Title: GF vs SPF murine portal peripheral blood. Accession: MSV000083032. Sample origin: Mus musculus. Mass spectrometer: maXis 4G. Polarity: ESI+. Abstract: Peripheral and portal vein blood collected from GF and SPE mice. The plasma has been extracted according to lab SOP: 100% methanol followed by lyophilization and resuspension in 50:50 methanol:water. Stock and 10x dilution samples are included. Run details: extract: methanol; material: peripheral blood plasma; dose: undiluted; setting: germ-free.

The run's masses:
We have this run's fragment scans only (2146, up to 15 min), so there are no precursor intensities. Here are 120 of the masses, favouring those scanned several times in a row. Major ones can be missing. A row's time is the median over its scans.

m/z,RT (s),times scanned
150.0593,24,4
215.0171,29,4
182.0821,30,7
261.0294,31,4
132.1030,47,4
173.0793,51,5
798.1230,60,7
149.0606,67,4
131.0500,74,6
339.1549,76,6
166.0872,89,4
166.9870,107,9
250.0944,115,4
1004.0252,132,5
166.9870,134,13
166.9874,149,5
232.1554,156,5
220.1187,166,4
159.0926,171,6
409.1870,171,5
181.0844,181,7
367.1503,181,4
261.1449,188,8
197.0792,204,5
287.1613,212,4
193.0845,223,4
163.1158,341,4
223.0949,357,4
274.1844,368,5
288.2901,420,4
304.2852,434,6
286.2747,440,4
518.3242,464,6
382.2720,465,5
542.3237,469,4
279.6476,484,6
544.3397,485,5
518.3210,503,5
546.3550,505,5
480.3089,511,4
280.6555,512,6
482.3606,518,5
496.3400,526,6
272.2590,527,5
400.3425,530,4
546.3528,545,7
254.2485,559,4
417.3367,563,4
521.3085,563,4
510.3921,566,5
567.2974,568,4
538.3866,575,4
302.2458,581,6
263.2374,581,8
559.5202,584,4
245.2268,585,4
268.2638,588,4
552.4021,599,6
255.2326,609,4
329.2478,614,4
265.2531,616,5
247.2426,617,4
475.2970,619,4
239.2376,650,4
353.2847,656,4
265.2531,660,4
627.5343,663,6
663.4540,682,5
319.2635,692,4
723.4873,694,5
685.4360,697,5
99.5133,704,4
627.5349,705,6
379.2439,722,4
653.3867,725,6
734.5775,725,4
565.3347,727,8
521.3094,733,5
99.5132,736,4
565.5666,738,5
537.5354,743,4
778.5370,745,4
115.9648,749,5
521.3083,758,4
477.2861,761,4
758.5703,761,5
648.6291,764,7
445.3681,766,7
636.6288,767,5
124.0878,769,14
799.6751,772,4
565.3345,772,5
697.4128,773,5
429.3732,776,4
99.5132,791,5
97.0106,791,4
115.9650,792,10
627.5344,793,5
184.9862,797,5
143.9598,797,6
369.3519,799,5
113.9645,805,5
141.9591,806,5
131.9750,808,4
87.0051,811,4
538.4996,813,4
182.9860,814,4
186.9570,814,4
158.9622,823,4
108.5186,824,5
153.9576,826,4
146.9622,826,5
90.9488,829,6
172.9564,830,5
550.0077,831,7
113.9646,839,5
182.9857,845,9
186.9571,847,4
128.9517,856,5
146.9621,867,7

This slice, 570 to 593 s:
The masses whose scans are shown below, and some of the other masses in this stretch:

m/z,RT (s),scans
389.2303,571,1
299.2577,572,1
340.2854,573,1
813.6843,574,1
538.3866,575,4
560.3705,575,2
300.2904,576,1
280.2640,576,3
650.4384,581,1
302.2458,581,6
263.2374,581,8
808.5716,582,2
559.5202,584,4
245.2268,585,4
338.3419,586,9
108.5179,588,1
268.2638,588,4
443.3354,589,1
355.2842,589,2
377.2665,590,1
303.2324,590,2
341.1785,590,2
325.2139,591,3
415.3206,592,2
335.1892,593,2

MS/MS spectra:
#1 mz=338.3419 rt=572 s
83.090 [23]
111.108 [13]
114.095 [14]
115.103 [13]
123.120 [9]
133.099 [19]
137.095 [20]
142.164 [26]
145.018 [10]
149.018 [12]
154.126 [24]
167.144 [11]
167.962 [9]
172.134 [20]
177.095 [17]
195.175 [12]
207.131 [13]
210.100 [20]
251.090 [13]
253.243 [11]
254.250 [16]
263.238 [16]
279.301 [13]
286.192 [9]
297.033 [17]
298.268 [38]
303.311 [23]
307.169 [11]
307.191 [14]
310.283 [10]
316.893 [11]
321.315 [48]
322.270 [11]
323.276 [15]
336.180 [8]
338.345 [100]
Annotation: Ion formula probably C22H44NO+. Much of the strong signal is not assigned to this ion.

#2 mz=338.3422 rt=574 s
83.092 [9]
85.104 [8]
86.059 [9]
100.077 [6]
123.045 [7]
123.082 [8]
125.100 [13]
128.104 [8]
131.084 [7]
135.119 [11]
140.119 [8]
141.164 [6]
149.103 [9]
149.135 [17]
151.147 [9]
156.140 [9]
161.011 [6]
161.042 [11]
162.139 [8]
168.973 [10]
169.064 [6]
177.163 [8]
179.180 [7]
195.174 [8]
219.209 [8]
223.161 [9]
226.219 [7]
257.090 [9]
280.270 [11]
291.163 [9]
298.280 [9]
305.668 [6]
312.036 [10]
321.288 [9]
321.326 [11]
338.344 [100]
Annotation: Ion formula probably C22H44NO+. This scan alone may not settle the call.

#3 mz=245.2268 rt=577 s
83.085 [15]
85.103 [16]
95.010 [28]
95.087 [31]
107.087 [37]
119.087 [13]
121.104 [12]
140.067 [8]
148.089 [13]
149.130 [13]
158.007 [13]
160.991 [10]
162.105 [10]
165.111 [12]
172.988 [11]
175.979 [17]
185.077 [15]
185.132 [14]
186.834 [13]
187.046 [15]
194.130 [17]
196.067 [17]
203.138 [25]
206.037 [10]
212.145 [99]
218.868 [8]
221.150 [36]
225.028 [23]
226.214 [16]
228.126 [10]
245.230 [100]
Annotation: Ion formula C18H29+; adduct and structure open. This scan alone may not settle the call. Much of the strong signal is not assigned to this ion.

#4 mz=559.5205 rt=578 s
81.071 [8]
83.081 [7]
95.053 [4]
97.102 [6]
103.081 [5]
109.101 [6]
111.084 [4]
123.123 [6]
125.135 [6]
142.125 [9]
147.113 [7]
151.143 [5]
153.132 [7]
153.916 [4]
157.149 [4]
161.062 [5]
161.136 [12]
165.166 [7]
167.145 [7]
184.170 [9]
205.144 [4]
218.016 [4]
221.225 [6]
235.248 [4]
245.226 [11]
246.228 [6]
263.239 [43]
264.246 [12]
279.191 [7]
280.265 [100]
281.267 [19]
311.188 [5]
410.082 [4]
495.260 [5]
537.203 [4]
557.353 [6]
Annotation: Tentatively the lipid FA 18:2 amide (C18H33NO, [2M+H]+). This ion alone may not settle the call. Confidence 0.65.
Peak assignments:
280.265 C18H34NO+
263.239 C18H31O+
184.170 C11H22NO+
167.145 C11H19O+
165.166 C12H21+
161.062 C10H9O2+
147.113 C6H15N2O2+
142.125 C8H16NO+
109.101 C8H13+
97.102 C7H13+
81.071 C6H9+

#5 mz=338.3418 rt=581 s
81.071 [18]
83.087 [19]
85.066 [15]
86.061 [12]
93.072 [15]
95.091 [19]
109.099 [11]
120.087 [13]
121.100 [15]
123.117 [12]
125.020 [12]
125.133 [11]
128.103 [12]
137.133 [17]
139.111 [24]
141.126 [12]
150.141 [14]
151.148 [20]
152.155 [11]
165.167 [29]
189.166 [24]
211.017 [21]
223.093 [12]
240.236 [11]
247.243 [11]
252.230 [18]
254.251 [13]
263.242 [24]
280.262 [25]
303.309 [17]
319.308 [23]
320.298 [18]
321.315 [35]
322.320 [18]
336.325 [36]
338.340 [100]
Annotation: Losses from the precursor: NH3 to 321.315. Small ions: 137.133 C10H17+, 125.133 C9H17+, 123.117 C9H15+, 93.072 C7H9+, 86.061 C4H8NO+, 83.087 C6H11+, 81.071 C6H9+.

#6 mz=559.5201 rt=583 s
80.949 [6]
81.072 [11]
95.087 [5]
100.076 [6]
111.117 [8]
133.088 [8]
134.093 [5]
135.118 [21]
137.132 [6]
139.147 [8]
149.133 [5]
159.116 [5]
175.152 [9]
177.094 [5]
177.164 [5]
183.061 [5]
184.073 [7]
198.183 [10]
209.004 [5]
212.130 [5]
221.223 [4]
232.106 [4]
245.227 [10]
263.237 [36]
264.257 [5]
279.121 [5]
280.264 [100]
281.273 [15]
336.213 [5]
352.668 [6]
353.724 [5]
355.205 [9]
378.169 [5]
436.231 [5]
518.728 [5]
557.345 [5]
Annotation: Tentatively the lipid FA 18:2 amide (C18H33NO, [2M+H]+). This ion alone may not settle the call. Confidence 0.65.
Peak assignments:
280.264 C18H34NO+
263.237 C18H31O+
245.227 C18H29+
177.164 C13H21+
149.133 C11H17+
137.132 C10H17+
135.118 C10H15+
111.117 C8H15+
100.076 C5H10NO+
95.087 C7H11+
81.072 C6H9+

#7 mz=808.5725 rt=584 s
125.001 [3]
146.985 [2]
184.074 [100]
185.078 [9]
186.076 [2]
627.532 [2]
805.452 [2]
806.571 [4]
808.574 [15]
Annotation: Ion C42H83NO11P+, likely [M+H]+ of C42H82NO11P; structure open. Confidence 0.79. Likely class: Glycerophospholipids. This scan alone may not settle the call.
Peak assignments:
184.074 C5H15NO4P+

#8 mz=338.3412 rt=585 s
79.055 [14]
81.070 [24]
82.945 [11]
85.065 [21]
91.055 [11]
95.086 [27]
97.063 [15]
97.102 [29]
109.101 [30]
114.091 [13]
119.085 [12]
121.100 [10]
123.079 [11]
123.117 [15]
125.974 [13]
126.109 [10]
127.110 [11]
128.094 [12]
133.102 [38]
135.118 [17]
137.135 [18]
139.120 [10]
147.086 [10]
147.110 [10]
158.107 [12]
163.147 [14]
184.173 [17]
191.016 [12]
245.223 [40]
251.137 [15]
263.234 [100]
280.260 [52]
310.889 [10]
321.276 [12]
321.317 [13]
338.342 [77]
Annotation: Ion formula C22H44NO+; adduct and structure open. This scan alone may not settle the call.

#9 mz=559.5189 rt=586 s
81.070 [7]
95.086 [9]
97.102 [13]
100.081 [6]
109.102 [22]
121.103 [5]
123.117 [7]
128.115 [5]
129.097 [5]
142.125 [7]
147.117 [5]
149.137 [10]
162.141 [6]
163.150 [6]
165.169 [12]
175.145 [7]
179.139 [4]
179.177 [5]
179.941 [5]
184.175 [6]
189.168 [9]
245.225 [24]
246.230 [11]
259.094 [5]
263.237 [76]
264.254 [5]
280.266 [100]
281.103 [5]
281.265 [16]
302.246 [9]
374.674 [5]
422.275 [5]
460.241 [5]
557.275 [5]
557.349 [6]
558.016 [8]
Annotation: Ion formula C36H67N2O2+; adduct and structure open. Confidence 0.97.
Peak assignments:
280.266 C18H34NO+
263.237 C18H31O+
245.225 C13H29N2O2+
175.145 C8H19N2O2+
163.150 C12H19+
147.117 C11H15+
142.125 C8H16NO+
123.117 C9H15+
109.102 C8H13+
97.102 C7H13+
95.086 C7H11+
81.070 C6H9+

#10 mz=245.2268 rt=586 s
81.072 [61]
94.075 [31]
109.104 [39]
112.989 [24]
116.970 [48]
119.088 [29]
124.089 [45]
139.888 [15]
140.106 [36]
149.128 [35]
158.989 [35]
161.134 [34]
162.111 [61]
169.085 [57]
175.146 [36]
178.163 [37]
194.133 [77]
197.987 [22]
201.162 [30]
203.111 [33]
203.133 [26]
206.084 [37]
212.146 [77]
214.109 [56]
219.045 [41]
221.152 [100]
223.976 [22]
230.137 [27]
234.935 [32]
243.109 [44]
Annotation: Small ions: 161.134 C12H17+, 81.072 C6H9+.

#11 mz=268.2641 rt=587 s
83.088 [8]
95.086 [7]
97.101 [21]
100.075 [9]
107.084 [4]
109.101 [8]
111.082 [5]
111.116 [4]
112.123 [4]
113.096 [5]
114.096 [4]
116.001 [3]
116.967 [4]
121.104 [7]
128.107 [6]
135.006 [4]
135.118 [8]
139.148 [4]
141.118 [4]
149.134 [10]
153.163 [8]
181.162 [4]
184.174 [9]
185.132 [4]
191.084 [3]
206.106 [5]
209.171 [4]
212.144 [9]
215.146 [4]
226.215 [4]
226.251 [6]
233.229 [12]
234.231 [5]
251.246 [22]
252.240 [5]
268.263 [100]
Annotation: Ion formula probably C17H34NO+.

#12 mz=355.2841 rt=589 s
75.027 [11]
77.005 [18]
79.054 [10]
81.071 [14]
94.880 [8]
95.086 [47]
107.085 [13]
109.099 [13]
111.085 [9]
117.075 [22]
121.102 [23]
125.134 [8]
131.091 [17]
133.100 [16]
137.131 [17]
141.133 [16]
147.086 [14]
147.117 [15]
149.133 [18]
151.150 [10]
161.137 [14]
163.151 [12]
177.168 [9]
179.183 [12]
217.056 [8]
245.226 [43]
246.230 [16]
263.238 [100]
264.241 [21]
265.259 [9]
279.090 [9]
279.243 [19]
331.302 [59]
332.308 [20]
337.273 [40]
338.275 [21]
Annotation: Probably MG 18:2, C21H38O4, as [M+H]+.

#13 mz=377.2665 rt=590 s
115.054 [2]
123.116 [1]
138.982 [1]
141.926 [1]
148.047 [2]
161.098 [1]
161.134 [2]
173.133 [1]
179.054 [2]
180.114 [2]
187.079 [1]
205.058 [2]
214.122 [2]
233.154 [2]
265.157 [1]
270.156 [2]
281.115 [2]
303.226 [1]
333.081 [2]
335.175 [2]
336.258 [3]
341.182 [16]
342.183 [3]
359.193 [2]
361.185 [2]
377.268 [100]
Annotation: Comes out with scan 12, and the two masses fit one molecule, C21H38O4, as [M+H]+ there and [M+Na]+ here. So this ion is probably C21H38NaO4+.

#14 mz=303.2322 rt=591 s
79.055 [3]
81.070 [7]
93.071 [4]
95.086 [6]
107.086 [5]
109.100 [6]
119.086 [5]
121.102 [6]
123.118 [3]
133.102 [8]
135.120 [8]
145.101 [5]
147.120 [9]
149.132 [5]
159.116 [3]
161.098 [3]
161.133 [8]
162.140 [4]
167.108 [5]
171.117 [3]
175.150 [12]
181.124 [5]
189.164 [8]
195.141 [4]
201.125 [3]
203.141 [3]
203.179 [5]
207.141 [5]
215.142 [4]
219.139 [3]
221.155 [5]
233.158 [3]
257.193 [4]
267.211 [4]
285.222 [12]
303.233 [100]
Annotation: Ion formula C20H31O2+; adduct and structure open. Confidence 1.00.
Peak assignments:
303.233 C20H31O2+ precursor
285.222 C20H29O+
267.211 C20H27+
257.193 C18H25O+
221.155 C14H21O2+
219.139 C14H19O2+
203.179 C15H23+
189.164 C14H21+
181.124 C11H17O2+
175.150 C13H19+
171.117 C13H15+
167.108 C10H15O2+
161.133 C12H17+
161.098 C11H13O+
149.132 C11H17+
145.101 C11H13+
133.102 C10H13+
123.118 C9H15+
121.102 C9H13+
119.086 C9H11+
107.086 C8H11+
95.086 C7H11+
93.071 C7H9+
81.070 C6H9+
79.055 C6H7+

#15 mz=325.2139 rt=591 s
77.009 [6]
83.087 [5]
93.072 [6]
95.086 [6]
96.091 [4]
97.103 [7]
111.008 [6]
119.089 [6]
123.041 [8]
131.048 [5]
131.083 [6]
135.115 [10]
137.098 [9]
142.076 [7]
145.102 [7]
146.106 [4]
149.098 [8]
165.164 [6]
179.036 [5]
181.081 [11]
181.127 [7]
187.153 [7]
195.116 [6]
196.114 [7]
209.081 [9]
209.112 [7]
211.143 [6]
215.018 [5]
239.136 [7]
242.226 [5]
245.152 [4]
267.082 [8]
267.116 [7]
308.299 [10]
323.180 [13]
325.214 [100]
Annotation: Ion formula C20H30NaO2+; adduct and structure open. This ion alone may not settle the call.

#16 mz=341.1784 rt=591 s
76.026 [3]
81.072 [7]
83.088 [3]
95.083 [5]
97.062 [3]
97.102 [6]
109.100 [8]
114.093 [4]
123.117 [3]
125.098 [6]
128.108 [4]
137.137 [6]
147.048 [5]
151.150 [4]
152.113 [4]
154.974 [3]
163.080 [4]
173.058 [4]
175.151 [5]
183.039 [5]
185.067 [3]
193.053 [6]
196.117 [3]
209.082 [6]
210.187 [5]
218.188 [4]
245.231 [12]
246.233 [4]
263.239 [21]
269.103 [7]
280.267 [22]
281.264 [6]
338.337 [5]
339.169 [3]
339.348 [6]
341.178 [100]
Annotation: Small ions: 151.150 C11H19+, 125.098 C8H13O+, 114.093 C6H12NO+, 97.102 C7H13+, 81.072 C6H9+.

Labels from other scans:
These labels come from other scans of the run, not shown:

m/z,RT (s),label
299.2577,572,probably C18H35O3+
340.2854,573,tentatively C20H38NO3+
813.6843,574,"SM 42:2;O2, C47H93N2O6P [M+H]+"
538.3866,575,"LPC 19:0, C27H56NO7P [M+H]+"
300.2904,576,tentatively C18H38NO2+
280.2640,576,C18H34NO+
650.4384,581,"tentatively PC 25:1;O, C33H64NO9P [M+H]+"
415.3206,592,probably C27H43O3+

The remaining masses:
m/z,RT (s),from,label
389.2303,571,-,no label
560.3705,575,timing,probably [M+Na]+ of the molecule that gives 538.3866 (LPC 19:0)
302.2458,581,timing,probably [M+Na]+ of the molecule that gives 559.5202 (tentatively FA 18:2 amide)
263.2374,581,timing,probably [M+H-NH3]+ of the molecule that gives 559.5202 (tentatively FA 18:2 amide)
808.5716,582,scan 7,probably C42H82NO11P [M+H]+
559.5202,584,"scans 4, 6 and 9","tentatively FA 18:2 amide, C18H33NO [2M+H]+"
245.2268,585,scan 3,probably C18H29+ (the spectrum may be mixed)
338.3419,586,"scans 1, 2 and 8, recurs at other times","tentatively C22H44NO+ (the spectrum may be mixed) (perhaps background, or a peak's tail)"
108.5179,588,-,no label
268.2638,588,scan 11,tentatively C17H34NO+
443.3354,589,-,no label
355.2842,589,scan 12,"likely MG 18:2, C21H38O4 [M+H]+"
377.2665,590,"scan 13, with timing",probably [M+Na]+ of the molecule that gives 355.2842 (likely MG 18:2)
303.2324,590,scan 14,C20H31O2+
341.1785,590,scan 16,no label
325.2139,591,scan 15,probably C20H30NaO2+
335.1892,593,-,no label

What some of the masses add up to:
- At 575 s, 2 masses probably come from one molecule, LPC 19:0 (C27H56NO7P): 538.3866 [M+H]+ and 560.3705 [M+Na]+.
- At 584 s, 3 masses probably come from one molecule, tentatively FA 18:2 amide (C18H33NO): 559.5202 [2M+H]+, 302.2458 [M+Na]+ and 263.2374 [M+H-NH3]+.
- At 589 s, 2 masses probably come from one molecule, likely MG 18:2 (C21H38O4): 355.2842 [M+H]+ and 377.2665 [M+Na]+.